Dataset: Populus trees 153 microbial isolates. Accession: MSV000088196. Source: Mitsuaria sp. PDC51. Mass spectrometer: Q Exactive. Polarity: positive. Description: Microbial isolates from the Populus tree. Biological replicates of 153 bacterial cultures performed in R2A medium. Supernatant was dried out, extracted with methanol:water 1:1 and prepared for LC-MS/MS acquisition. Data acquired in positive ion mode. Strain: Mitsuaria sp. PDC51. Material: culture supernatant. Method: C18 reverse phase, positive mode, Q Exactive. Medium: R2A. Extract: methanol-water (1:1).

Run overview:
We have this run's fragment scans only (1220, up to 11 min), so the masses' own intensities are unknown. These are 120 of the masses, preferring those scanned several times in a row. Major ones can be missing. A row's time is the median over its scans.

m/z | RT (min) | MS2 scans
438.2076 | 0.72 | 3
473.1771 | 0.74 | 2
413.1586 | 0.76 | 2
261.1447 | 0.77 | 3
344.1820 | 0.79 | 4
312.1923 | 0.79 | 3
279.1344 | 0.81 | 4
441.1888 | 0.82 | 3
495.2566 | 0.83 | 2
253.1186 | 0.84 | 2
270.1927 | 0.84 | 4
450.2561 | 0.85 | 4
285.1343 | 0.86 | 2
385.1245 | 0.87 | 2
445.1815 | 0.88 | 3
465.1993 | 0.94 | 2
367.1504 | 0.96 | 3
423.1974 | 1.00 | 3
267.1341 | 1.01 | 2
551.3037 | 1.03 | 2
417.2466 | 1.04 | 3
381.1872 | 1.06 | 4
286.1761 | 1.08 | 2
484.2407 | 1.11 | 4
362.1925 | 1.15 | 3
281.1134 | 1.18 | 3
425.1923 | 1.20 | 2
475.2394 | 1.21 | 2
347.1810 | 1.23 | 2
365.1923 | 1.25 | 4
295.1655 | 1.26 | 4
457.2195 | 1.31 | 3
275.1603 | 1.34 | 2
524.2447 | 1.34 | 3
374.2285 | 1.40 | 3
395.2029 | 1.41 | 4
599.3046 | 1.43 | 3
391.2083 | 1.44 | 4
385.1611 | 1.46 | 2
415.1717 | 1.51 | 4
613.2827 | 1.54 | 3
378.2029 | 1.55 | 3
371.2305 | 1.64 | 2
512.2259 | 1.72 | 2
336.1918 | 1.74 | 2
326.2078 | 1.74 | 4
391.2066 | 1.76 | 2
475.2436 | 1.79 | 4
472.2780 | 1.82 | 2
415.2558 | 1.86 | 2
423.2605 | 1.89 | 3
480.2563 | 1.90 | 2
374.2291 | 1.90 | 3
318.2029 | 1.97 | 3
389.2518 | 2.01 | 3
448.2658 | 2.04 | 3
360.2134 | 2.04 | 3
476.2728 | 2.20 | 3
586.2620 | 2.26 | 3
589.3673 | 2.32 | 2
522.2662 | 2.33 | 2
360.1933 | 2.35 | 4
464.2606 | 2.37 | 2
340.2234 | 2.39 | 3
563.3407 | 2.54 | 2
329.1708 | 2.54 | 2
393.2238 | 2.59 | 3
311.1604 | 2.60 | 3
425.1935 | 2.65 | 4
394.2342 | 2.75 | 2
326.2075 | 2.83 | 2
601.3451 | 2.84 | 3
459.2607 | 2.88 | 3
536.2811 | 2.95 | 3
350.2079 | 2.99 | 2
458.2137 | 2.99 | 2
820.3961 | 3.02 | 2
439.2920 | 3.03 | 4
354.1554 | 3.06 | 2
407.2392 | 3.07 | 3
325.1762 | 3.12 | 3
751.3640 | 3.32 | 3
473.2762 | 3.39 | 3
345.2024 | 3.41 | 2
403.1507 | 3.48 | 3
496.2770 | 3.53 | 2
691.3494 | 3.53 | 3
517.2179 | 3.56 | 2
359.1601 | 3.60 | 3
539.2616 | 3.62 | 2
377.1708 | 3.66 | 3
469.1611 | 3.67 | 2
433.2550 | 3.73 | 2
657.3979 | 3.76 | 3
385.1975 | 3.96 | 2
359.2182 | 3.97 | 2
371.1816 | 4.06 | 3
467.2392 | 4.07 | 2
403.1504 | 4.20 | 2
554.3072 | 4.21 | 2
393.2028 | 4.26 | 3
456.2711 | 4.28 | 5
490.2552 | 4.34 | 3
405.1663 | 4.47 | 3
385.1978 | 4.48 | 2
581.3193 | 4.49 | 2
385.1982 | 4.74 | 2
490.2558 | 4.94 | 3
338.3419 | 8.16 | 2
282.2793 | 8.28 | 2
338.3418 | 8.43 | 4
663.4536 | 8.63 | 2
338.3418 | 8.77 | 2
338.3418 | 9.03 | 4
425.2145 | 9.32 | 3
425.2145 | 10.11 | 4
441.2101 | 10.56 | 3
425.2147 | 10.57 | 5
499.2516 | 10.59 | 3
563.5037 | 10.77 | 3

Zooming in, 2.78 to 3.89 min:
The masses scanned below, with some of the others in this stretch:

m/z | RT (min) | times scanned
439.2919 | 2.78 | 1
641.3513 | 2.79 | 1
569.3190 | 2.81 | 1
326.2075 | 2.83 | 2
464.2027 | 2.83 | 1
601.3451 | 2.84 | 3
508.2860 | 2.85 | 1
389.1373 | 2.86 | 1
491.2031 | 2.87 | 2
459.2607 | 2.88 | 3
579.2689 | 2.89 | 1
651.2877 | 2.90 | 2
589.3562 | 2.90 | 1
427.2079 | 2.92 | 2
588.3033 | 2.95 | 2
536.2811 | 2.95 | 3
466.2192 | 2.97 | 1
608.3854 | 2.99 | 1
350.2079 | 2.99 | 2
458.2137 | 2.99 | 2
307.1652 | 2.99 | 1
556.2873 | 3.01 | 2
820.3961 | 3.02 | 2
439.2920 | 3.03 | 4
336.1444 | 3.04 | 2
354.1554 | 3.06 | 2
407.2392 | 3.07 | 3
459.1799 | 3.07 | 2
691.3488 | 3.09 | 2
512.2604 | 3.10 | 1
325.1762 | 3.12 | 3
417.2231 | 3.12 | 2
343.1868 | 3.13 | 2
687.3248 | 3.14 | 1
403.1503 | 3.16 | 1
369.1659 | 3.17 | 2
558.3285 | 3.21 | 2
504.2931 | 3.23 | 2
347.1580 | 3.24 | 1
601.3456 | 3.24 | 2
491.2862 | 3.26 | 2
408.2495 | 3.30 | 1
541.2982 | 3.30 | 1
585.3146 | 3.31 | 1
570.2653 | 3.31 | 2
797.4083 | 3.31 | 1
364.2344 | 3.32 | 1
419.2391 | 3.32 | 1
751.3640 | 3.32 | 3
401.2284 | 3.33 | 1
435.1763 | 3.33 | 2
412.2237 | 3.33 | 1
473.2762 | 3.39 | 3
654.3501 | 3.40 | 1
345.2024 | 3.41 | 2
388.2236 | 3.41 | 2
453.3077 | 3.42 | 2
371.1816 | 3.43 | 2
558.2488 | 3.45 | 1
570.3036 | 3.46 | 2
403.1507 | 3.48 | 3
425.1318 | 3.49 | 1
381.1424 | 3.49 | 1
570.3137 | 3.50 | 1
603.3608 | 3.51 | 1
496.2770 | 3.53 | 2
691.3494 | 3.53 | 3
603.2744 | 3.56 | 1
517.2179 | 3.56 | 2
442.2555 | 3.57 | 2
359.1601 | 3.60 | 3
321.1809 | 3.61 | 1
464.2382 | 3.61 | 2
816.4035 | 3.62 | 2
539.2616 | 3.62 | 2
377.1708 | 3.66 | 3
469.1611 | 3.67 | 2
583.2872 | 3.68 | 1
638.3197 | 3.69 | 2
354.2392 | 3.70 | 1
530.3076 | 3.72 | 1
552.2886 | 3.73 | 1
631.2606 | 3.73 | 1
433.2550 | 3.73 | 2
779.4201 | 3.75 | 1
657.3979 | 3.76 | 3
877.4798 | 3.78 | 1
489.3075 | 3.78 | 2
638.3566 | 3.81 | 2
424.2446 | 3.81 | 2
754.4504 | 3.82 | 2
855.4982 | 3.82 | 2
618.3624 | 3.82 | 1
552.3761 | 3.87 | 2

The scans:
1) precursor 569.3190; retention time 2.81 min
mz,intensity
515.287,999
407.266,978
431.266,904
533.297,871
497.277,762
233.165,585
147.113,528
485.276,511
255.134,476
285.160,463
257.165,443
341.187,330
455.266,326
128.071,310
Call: Likely formula C27H44N4O9 ([M+H]+, ion C27H45N4O9+).
Fragment ions: 128.071 C6H10NO2+; 147.113 C6H15N2O2+; 233.165 C14H21N2O+; 255.134 C12H19N2O4+; 257.165 C16H21N2O+; 285.160 C17H21N2O2+; 407.266 C21H35N4O4+ (C6H10O5 lost); 515.287 C27H39N4O6+ (3 H2O lost); 533.297 C27H41N4O7+ (2 H2O lost)

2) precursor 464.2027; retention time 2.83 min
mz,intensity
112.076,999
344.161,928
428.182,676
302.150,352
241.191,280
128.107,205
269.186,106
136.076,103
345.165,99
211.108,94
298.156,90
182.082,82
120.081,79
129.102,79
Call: Likely formula C22H29N3O8 ([M+H]+, ion C22H30N3O8+).
Fragment ions: 112.076 C6H10NO+; 128.107 C7H14NO+; 182.082 C9H12NO3+; 211.108 C10H15N2O3+; 241.191 C13H25N2O2+; 269.186 C14H25N2O3+ (C8H5NO5 lost); 298.156 C17H20N3O2+ (C5H10O6 lost); 302.150 C16H20N3O3+ (C6H10O5 lost); 344.161 C18H22N3O4+ (C4H8O4 lost); 428.182 C22H26N3O6+ (2 H2O lost)

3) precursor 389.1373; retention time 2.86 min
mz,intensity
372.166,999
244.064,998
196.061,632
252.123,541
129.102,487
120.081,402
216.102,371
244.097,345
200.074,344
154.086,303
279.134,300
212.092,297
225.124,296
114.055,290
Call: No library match. No confident formula. Small ions: 154.086 C8H12NO2+, 114.055 C5H8NO2+.

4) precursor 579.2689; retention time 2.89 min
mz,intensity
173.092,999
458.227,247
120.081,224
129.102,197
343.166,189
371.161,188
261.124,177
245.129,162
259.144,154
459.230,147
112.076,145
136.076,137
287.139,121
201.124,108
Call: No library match. No confident formula. Small ions: 173.092 C7H13N2O3+, 112.076 C6H10NO+.

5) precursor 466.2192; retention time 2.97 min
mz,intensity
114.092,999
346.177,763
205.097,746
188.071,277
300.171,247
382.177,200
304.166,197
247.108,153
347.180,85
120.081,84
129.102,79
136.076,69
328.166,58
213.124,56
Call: Likely formula C22H31N3O8 ([M+H]+, ion C22H32N3O8+).
Fragment ions: 114.092 C6H12NO+; 188.071 C11H10NO2+; 205.097 C11H13N2O2+; 213.124 C10H17N2O3+; 247.108 C13H15N2O3+; 300.171 C17H22N3O2+ (C5H10O6 lost); 304.166 C16H22N3O3+ (C6H10O5 lost); 328.166 C18H22N3O3+ (C4H10O5 lost); 346.177 C18H24N3O4+ (C4H8O4 lost); 382.177 C21H24N3O4+

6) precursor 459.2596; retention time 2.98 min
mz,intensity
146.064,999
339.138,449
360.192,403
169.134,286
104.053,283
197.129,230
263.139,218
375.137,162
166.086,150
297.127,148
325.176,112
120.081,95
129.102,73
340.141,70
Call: Ion formula probably C24H35N4O5+. A better scan would help confirm this. Some main peaks are unassigned, so the spectrum may be mixed.

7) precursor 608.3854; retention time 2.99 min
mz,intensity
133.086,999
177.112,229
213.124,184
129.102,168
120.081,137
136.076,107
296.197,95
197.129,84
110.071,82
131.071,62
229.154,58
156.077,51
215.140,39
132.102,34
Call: C26H54O14, seen as [M+NH4]+; assigned to HO-PEG13-OH, OCCOCCOCCOCCOCCOCCOCCOCCOCCOCCOCCOCCOCCO. Class: Organooxygen compounds.
Fragment ions: 131.071 C6H11O3+; 133.086 C6H13O3+ (*CCOCCOCCO); 177.112 C8H17O4+ (*CCOCCOCCOCCO)
Ranked candidates for C26H54O14 [M+NH4]+: 95% HO-PEG13-OH, OCCOCCOCCOCCOCCOCCOCCOCCOCCOCCOCCOCCOCCO; 5% not listed

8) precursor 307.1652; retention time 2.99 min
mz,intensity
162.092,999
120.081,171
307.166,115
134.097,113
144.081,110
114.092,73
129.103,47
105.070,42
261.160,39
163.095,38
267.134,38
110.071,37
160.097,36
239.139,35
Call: Ion formula C16H23N2O4+; adduct and structure open. Class: Carboxylic acids and derivatives.
Fragment ions: 105.070 C8H9+; 114.092 C6H12NO+ (C10H11NO3 lost); 134.097 C9H12N+ (C7H11NO4 lost); 144.081 C10H10N+ (C6H13NO4 lost); 162.092 C10H12NO+ (C6H11NO3 lost); 307.166 C16H23N2O4+ (precursor)

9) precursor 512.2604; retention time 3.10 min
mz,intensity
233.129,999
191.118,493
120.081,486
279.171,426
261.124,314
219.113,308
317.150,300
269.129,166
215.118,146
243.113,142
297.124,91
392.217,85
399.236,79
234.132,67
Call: Likely formula C24H37N3O9 ([M+H]+, ion C24H38N3O9+).
Fragment ions: 191.118 C11H15N2O+; 215.118 C13H15N2O+; 219.113 C12H15N2O2+; 233.129 C13H17N2O2+; 243.113 C14H15N2O2+; 261.124 C14H17N2O3+; 269.129 C16H17N2O2+; 279.171 C15H23N2O3+; 317.150 C17H21N2O4+ (C7H17NO5 lost); 392.217 C20H30N3O5+ (C4H8O4 lost)

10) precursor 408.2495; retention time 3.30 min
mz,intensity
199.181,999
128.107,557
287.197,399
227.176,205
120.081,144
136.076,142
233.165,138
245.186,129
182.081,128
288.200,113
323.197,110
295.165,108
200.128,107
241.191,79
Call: Likely formula C21H33N3O5 ([M+H]+, ion C21H34N3O5+). A better scan would help confirm this.
Fragment ions: 128.107 C7H14NO+; 182.081 C9H12NO3+; 199.181 C11H23N2O+; 200.128 C10H18NO3+; 227.176 C12H23N2O2+ (C9H11NO3 lost); 233.165 C14H21N2O+ (C7H13NO4 lost); 241.191 C13H25N2O2+ (C8H9NO3 lost); 245.186 C12H25N2O3+ (C9H9NO2 lost); 287.197 C14H27N2O4+ (C7H7NO lost); 295.165 C15H23N2O4+ (C6H11NO lost); 323.197 C17H27N2O4+ (C4H7NO lost)
Ranked candidates for C21H33N3O5 [M+H]+: 15% Ile-Leu-Tyr, CCC(C)C(N)C(=O)NC(CC(C)C)C(=O)NC(Cc1ccc(O)cc1)C(=O)O; 8% Leu-Leu-Tyr, CC(C)CC(N)C(=O)NC(CC(C)C)C(=O)NC(Cc1ccc(O)cc1)C(=O)O; 6% Leu-Ile-Tyr, CCC(C)C(NC(=O)C(N)CC(C)C)C(=O)NC(Cc1ccc(O)cc1)C(=O)O; 5% Ile-Ile-Tyr, CCC(C)C(N)C(=O)NC(C(=O)NC(Cc1ccc(O)cc1)C(=O)O)C(C)CC; 66% not listed

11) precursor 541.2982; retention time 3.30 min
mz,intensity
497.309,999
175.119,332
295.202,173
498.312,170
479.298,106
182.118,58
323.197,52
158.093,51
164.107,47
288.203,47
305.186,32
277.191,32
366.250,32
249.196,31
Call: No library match. Tentative formulas, best first: C24H41N6O8+, score 0.12. Losses from the precursor: CO2 to 497.309. Small ions: 158.093 C6H12N3O2+.

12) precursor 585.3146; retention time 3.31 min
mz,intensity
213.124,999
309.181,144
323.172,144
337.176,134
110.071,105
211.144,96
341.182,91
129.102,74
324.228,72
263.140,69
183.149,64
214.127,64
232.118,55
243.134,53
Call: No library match. No confident formula. Small ions: 110.071 C5H8N3+.

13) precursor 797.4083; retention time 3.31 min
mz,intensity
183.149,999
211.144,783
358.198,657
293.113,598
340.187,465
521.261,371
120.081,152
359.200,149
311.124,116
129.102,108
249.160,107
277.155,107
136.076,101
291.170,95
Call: Likely formula C40H56N6O11 ([M+H]+, ion C40H57N6O11+).
Fragment ions: 183.149 C10H19N2O+; 211.144 C11H19N2O2+; 249.160 C14H21N2O2+; 277.155 C15H21N2O3+; 291.170 C16H23N2O3+; 293.113 C14H17N2O5+; 311.124 C14H19N2O6+; 340.187 C16H26N3O5+; 358.198 C16H28N3O6+; 521.261 C25H37N4O8+

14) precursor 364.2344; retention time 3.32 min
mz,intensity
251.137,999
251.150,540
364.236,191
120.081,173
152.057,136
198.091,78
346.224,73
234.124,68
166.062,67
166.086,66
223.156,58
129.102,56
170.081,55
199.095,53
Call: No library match. Tentative formulas, best first: C18H38NO2S2+, score 0.16.

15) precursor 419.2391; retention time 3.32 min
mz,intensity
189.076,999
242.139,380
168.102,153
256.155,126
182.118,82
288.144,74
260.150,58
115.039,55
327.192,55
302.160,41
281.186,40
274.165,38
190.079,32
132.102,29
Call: Ion formula probably C19H35N2O8+.
Fragment ions: 115.039 C5H7O3+; 168.102 C9H14NO2+; 182.118 C10H16NO2+; 189.076 C8H13O5+; 242.139 C12H20NO4+ (C7H15NO4 lost); 256.155 C13H22NO4+ (C6H13NO4 lost); 260.150 C12H22NO5+ (C7H13NO3 lost); 281.186 C15H25N2O3+ (C4H10O5 lost); 288.144 C13H22NO6+ (C6H13NO2 lost); 302.160 C14H24NO6+ (C5H11NO2 lost); 327.192 C16H27N2O5+ (C3H8O3 lost)

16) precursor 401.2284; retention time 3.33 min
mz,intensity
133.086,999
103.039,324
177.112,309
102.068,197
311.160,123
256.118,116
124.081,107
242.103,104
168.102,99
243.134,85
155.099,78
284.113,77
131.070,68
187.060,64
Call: Ion formula probably C19H33N2O7+. A better scan would help confirm this.
Fragment ions: 103.039 C4H7O3+; 131.070 C6H11O3+; 133.086 C6H13O3+; 168.102 C9H14NO2+; 177.112 C8H17O4+; 187.060 C8H11O5+; 242.103 C11H16NO5+ (C8H17NO2 lost); 243.134 C11H19N2O4+ (C8H14O3 lost); 256.118 C12H18NO5+ (C7H15NO2 lost); 284.113 C13H18NO6+ (C6H15NO lost); 311.160 C15H23N2O5+ (C4H10O2 lost)

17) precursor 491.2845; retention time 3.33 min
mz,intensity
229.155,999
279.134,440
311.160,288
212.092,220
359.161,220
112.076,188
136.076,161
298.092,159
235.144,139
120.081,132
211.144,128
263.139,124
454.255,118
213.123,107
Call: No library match. No confident formula. Small ions: 112.076 C6H10NO+.

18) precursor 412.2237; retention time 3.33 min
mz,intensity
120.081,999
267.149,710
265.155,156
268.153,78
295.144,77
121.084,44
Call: Likely Phe-Phe-Val, CC(C)C(NC(=O)C(Cc1ccccc1)NC(=O)C(N)Cc1ccccc1)C(=O)O or a close isomer (C23H29N3O4, [M+H]+).
Fragment ions: 265.155 C14H21N2O3+ (C9H9NO lost); 267.149 C17H19N2O+ (C6H11NO3 lost); 295.144 C18H19N2O2+ (C5H11NO2 lost)

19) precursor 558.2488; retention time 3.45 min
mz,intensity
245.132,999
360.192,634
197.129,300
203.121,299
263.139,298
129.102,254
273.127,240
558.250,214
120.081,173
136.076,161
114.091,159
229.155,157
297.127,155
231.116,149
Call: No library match. No confident formula. Small ions: 114.091 C6H12NO+.

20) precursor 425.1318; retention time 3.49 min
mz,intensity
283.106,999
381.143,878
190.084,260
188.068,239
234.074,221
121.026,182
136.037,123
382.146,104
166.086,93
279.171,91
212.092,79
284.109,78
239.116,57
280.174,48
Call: Likely formula C20H22N2O7 ([M+Na]+, ion C20H22N2NaO7+). Class: Carboxylic acids and derivatives.
Fragment ions: 121.026 C5H6NaO2+; 136.037 C5H7NNaO2+; 166.086 C9H12NO2+; 188.068 C9H11NNaO2+; 190.084 C9H13NNaO2+; 212.092 C10H14NO4+; 234.074 C10H13NNaO4+ (C10H9NO3 lost); 239.116 C13H16N2NaO+ (C7H6O6 lost); 283.106 C14H16N2NaO3+ (C6H6O4 lost); 381.143 C19H22N2NaO5+ (CO2 lost)

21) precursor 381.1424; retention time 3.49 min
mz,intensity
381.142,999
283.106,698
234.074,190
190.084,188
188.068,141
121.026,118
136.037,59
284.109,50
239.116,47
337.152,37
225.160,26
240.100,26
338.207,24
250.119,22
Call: Likely formula C19H22N2O5 ([M+Na]+, ion C19H22N2NaO5+). Class: Carboxylic acids and derivatives.
Fragment ions: 121.026 C5H6NaO2+; 136.037 C5H7NNaO2+; 188.068 C9H11NNaO2+ (C10H11NO3 lost); 190.084 C9H13NNaO2+ (C10H9NO3 lost); 234.074 C10H13NNaO4+ (C9H9NO lost); 239.116 C13H16N2NaO+ (C6H6O4 lost); 283.106 C14H16N2NaO3+ (C5H6O2 lost); 337.152 C18H22N2NaO3+ (CO2 lost); 381.142 C19H22N2NaO5+ (precursor)

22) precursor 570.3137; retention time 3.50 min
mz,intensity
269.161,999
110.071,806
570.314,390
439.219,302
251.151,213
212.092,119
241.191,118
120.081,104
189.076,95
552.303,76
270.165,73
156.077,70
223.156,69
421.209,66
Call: Likely formula C26H43N5O9 ([M+H]+, ion C26H44N5O9+).
Fragment ions: 110.071 C5H8N3+; 156.077 C6H10N3O2+; 189.076 C8H13O5+; 212.092 C10H14NO4+; 223.156 C11H19N4O+; 241.191 C13H25N2O2+; 251.151 C12H19N4O2+; 269.161 C12H21N4O3+; 421.209 C20H29N4O6+ (C6H15NO3 lost); 439.219 C20H31N4O7+ (C6H13NO2 lost); 552.303 C26H42N5O8+ (H2O lost); 570.314 C26H44N5O9+ (precursor)

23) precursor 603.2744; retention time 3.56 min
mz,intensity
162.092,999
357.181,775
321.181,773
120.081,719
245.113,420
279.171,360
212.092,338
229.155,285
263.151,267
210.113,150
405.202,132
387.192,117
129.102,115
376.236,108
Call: Ion formula probably C27H43N2O13+.
Fragment ions: 162.092 C10H12NO+; 210.113 C11H16NO3+; 212.092 C10H14NO4+; 229.155 C11H21N2O3+; 245.113 C10H17N2O5+; 263.151 C15H21NO3+•; 279.171 C15H23N2O3+; 321.181 C17H25N2O4+; 376.236 C21H32N2O4+•; 405.202 C21H29N2O6+ (C6H14O7 lost)

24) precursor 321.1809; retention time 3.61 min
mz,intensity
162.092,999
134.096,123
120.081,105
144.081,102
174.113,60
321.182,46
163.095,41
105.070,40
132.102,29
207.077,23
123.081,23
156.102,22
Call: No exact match. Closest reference: H-Tyr-Leu-OH, CC(C)CC(NC(=O)C(N)Cc1ccc(O)cc1)C(=O)O ([M+H]+ 295.1652), shifted by +26.0157 (+C2H2). That gives C17H24N2O4 ([M+H]+). Treat the relationship as a lead only.
Fragment ions: 132.102 C6H14NO2+ (C11H11NO2 lost); 156.102 C8H14NO2+ (C9H11NO2 lost); 162.092 C10H12NO+ (C7H13NO3 lost); 321.182 C17H25N2O4+ (precursor)

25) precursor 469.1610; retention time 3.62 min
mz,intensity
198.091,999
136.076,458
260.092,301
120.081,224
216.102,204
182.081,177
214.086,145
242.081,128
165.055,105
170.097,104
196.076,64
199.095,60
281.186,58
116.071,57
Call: Ion formula probably C24H25N2O8+.
Fragment ions: 116.071 C5H10NO2+; 165.055 C9H9O3+; 170.097 C12H12N+; 182.081 C9H12NO3+; 196.076 C13H10NO+; 198.091 C13H12NO+; 214.086 C13H12NO2+; 216.102 C13H14NO2+; 242.081 C14H12NO3+; 260.092 C14H14NO4+

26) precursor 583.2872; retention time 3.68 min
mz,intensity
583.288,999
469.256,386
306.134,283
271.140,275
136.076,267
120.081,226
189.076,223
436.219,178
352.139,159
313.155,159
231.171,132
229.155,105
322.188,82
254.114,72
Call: Likely formula C29H38N6O7 ([M+H]+, ion C29H39N6O7+). Class: Polypeptides.
Fragment ions: 189.076 C8H13O5+; 229.155 C11H21N2O3+; 231.171 C11H23N2O3+; 254.114 C11H16N3O4+; 271.140 C11H19N4O4+; 306.134 C16H20NO5+; 313.155 C18H21N2O3+; 322.188 C15H24N5O3+; 436.219 C20H30N5O6+ (C9H9NO lost); 469.256 C24H33N6O4+ (C5H6O3 lost); 583.288 C29H39N6O7+ (precursor)

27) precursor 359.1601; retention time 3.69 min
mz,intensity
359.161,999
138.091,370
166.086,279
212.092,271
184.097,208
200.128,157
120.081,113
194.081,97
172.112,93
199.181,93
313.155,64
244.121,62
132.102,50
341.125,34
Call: Ion formula probably C19H23N2O5+.
Fragment ions: 132.102 C6H14NO2+; 138.091 C8H12NO+; 166.086 C9H12NO2+ (C10H11NO3 lost); 172.112 C12H14N+ (C7H9NO5 lost); 184.097 C9H14NO3+ (C10H9NO2 lost); 194.081 C10H12NO3+ (C9H11NO2 lost); 200.128 C10H18NO3+ (C9H5NO2 lost); 212.092 C10H14NO4+ (C9H9NO lost); 244.121 C14H16N2O2+•; 313.155 C18H21N2O3+ (CH2O2 lost); 359.161 C19H23N2O5+ (precursor)

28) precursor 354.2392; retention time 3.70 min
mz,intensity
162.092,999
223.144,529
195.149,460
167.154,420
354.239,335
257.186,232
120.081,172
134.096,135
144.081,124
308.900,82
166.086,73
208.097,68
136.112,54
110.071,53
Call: Likely formula C18H31N3O4 ([M+H]+, ion C18H32N3O4+).
Fragment ions: 110.071 C5H8N3+; 134.096 C9H12N+; 136.112 C9H14N+; 144.081 C10H10N+; 162.092 C10H12NO+ (C8H20N2O3 lost); 166.086 C9H12NO2+ (C9H20N2O2 lost); 167.154 C10H19N2+ (C8H13NO4 lost); 195.149 C11H19N2O+ (C7H13NO3 lost); 208.097 C11H14NO3+ (C7H18N2O lost); 223.144 C12H19N2O2+ (C6H13NO2 lost); 257.186 C13H25N2O3+ (C5H7NO lost); 354.239 C18H32N3O4+ (precursor)

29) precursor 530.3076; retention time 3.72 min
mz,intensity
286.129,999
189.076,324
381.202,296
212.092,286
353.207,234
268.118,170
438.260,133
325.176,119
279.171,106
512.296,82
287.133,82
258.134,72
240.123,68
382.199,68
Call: Likely formula C25H43N3O9 ([M+H]+, ion C25H44N3O9+). Class: Carboxylic acids and derivatives.
Fragment ions: 189.076 C8H13O5+; 212.092 C10H14NO4+; 240.123 C12H18NO4+; 258.134 C12H20NO5+; 268.118 C13H18NO5+; 279.171 C15H23N2O3+; 286.129 C13H20NO6+; 325.176 C16H25N2O5+; 353.207 C18H29N2O5+ (C7H15NO4 lost); 381.202 C19H29N2O6+ (C6H15NO3 lost); 438.260 C22H36N3O6+ (C3H8O3 lost); 512.296 C25H42N3O8+ (H2O lost)

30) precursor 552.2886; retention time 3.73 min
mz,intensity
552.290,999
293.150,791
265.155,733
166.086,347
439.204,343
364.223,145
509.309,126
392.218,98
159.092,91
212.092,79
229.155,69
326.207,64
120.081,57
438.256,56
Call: Appears at about the same time as scan 29, and the two masses fit one molecule, C25H43N3O9, as [M+H]+ there and [M+Na]+ here. The ion is then C25H43N3NaO9+.
Fragment ions: 159.092 C10H11N2+; 166.086 C9H12NO2+; 212.092 C10H14NO4+; 229.155 C11H21N2O3+; 265.155 C14H21N2O3+; 293.150 C15H21N2O4+; 326.207 C16H28N3O4+; 364.223 C19H30N3O4+ (C6H13NaO5 lost); 392.218 C20H30N3O5+; 438.256 C20H37N3NaO6+ (C5H6O3 lost); 439.204 C19H32N2NaO8+ (C6H11NO lost); 552.290 C25H43N3NaO9+ (precursor)

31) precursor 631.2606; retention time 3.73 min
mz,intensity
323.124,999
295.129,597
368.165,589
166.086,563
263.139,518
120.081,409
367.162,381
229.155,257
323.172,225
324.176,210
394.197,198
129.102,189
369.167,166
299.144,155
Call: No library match. No confident formula.

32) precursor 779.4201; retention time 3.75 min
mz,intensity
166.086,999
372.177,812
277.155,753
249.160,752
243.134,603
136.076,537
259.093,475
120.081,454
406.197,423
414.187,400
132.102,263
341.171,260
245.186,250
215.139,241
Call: Likely formula C37H58N6O12 ([M+H]+, ion C37H59N6O12+).
Fragment ions: 132.102 C6H14NO2+; 166.086 C9H12NO2+; 215.139 C10H19N2O3+; 243.134 C11H19N2O4+; 245.186 C12H25N2O3+; 249.160 C14H21N2O2+; 259.093 C10H15N2O6+; 277.155 C15H21N2O3+; 341.171 C16H25N2O6+; 372.177 C16H26N3O7+; 406.197 C20H28N3O6+; 414.187 C18H28N3O8+

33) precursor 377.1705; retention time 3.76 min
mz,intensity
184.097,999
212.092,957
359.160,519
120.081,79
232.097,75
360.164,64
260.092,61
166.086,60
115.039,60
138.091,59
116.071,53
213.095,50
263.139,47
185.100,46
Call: Likely formula C19H24N2O6 ([M+H]+, ion C19H25N2O6+). Class: Carboxylic acids and derivatives.
Fragment ions: 115.039 C5H7O3+; 116.071 C5H10NO2+; 138.091 C8H12NO+; 166.086 C9H12NO2+; 184.097 C9H14NO3+ (C10H11NO3 lost); 212.092 C10H14NO4+ (C9H11NO2 lost); 232.097 C13H14NO3+ (C6H11NO3 lost); 260.092 C14H14NO4+ (C5H11NO2 lost); 263.139 C14H19N2O3+ (C5H6O3 lost); 359.160 C19H23N2O5+ (H2O lost)
Ranked candidates for C19H24N2O6 [M+H]+: 16% O=C(O)CCCC(=O)N1CCCC1C(=O)NC(Cc1ccccc1)C(=O)O (in silico); 84% not listed

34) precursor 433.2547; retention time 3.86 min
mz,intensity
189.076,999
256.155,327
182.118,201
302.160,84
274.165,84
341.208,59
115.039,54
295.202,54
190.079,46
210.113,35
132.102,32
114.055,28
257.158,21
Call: Likely formula C20H36N2O8 ([M+H]+, ion C20H37N2O8+). Class: Carboxylic acids and derivatives.
Fragment ions: 115.039 C5H7O3+; 182.118 C10H16NO2+; 189.076 C8H13O5+; 256.155 C13H22NO4+ (C7H15NO4 lost); 274.165 C13H24NO5+ (C7H13NO3 lost); 295.202 C16H27N2O3+ (C4H10O5 lost); 302.160 C14H24NO6+ (C6H13NO2 lost); 341.208 C17H29N2O5+ (C3H8O3 lost)

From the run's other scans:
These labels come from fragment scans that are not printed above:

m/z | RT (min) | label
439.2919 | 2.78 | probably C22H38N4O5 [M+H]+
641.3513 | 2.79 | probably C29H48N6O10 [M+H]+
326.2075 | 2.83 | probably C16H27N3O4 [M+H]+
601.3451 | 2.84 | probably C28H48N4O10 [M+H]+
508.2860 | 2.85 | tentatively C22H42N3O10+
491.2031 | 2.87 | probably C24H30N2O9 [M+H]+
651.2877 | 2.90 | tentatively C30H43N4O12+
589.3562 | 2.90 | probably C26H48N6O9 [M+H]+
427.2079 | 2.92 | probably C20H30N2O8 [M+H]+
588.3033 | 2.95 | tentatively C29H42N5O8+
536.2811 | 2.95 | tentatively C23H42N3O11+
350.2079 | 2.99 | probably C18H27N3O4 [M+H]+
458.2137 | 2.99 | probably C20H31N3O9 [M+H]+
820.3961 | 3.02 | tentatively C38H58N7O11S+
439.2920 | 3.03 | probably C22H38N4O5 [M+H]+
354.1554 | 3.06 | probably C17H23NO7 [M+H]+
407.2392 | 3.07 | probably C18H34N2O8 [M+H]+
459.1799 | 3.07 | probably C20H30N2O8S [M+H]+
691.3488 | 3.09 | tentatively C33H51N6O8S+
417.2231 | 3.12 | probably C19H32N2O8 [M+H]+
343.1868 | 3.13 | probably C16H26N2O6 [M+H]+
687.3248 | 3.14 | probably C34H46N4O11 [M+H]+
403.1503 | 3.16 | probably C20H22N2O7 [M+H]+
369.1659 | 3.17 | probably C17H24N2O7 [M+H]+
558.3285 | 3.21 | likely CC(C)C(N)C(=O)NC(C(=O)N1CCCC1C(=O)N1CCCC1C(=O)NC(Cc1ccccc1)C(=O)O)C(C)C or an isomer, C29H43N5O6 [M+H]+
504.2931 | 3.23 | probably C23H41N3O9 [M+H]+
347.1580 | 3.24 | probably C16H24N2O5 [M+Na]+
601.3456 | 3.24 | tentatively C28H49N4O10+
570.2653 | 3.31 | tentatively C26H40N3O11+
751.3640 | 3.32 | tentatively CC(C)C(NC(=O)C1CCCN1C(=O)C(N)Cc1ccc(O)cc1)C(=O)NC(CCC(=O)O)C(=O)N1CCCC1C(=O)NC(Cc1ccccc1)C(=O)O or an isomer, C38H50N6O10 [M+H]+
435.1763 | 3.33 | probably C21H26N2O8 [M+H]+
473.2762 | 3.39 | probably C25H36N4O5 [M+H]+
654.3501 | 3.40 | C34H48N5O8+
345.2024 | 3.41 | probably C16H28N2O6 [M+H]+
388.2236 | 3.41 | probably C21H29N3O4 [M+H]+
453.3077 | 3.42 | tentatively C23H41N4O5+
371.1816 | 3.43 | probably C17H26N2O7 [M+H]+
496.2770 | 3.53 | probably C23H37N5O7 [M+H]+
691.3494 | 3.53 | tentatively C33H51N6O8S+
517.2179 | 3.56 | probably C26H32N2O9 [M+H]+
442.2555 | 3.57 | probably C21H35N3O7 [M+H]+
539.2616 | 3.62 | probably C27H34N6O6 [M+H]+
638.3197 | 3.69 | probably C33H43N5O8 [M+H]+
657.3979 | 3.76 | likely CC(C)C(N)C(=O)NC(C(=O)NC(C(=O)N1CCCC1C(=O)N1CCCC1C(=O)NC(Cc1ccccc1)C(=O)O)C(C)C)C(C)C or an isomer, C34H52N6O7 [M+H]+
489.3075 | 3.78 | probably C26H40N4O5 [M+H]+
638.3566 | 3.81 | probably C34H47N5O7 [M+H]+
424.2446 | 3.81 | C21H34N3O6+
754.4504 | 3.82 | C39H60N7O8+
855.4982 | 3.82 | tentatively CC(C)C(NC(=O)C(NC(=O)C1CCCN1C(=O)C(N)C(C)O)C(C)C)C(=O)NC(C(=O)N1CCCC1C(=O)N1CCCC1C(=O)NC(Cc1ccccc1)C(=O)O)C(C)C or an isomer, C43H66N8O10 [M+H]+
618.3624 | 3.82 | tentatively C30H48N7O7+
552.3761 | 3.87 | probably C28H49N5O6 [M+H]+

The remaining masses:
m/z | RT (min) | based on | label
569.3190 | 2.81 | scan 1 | probably C27H44N4O9 [M+H]+
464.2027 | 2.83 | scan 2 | probably C22H29N3O8 [M+H]+
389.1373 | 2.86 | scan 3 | not assigned
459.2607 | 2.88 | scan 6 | tentatively C24H35N4O5+ (the spectrum may be mixed)
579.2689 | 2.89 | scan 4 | not assigned
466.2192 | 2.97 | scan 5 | probably C22H31N3O8 [M+H]+
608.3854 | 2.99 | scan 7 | HO-PEG13-OH, C26H54O14 [M+NH4]+, usually a lab contaminant
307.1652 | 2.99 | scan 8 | C16H23N2O4+
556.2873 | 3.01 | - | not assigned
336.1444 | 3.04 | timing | probably [M+H-H2O]+ of the molecule that gives 354.1554 (C17H23NO7)
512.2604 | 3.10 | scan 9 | probably C24H37N3O9 [M+H]+
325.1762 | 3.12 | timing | probably [M+H-H2O]+ of the molecule that gives 343.1868 (C16H26N2O6)
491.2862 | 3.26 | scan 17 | not assigned
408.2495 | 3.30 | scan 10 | probably C21H33N3O5 [M+H]+
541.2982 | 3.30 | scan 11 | not assigned
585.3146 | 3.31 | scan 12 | not assigned
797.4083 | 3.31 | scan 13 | probably C40H56N6O11 [M+H]+
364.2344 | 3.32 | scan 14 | not assigned
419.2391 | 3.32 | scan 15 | tentatively C19H35N2O8+
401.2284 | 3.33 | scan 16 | tentatively C19H33N2O7+
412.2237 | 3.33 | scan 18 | likely Phe-Phe-Val or an isomer, C23H29N3O4 [M+H]+
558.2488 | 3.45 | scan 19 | not assigned
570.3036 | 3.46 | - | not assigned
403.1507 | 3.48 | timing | probably [M+H]+ of the molecule that gives 425.1318 (C20H22N2O7)
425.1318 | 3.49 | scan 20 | probably C20H22N2O7 [M+Na]+
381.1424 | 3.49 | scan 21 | probably C19H22N2O5 [M+Na]+
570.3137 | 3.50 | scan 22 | probably C26H43N5O9 [M+H]+
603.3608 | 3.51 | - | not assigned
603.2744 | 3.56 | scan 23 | tentatively C27H43N2O13+
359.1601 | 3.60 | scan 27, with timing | probably [M+H-H2O]+ of the molecule that gives 377.1708 (C19H24N2O6)
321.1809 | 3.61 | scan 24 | probably C17H24N2O4 [M+H]+
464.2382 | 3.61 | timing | probably [M+Na]+ of the molecule that gives 442.2555 (C21H35N3O7)
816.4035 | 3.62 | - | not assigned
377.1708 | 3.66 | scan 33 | probably C19H24N2O6 [M+H]+
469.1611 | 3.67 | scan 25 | tentatively C24H25N2O8+
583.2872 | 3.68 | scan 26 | probably C29H38N6O7 [M+H]+
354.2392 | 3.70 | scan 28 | probably C18H31N3O4 [M+H]+
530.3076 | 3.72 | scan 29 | probably C25H43N3O9 [M+H]+
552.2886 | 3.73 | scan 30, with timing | probably [M+Na]+ of the molecule that gives 530.3076 (C25H43N3O9)
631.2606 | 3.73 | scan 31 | not assigned
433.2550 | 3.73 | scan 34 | probably C20H36N2O8 [M+H]+
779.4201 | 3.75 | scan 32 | probably C37H58N6O12 [M+H]+
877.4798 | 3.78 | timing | probably [M+Na]+ of the molecule that gives 855.4982 (C43H66N8O10)

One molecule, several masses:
- At 3.06 min, 2 masses probably come from one molecule, C17H23NO7: 354.1554 [M+H]+ and 336.1444 [M+H-H2O]+.
- At 3.13 min, 2 masses probably come from one molecule, C16H26N2O6: 343.1868 [M+H]+ and 325.1762 [M+H-H2O]+.
- At 3.49 min, 2 masses probably come from one molecule, C20H22N2O7: 425.1318 [M+Na]+ and 403.1507 [M+H]+.
- At 3.57 min, 2 masses probably come from one molecule, C21H35N3O7: 442.2555 [M+H]+ and 464.2382 [M+Na]+.
- At 3.66 min, 2 masses probably come from one molecule, C19H24N2O6: 377.1708 [M+H]+ and 359.1601 [M+H-H2O]+.
- At 3.72 min, 2 masses probably come from one molecule, C25H43N3O9: 530.3076 [M+H]+ and 552.2886 [M+Na]+.
- At 3.82 min, 2 masses probably come from one molecule, tentatively CC(C)C(NC(=O)C(NC(=O)C1CCCN1C(=O)C(N)C(C)O)C(C)C)C(=O)NC(C(=O)N1CCCC1C(=O)N1CCCC1C(=O)NC(Cc1ccccc1)C(=O)O)C(C)C or an isomer (C43H66N8O10): 855.4982 [M+H]+ and 877.4798 [M+Na]+.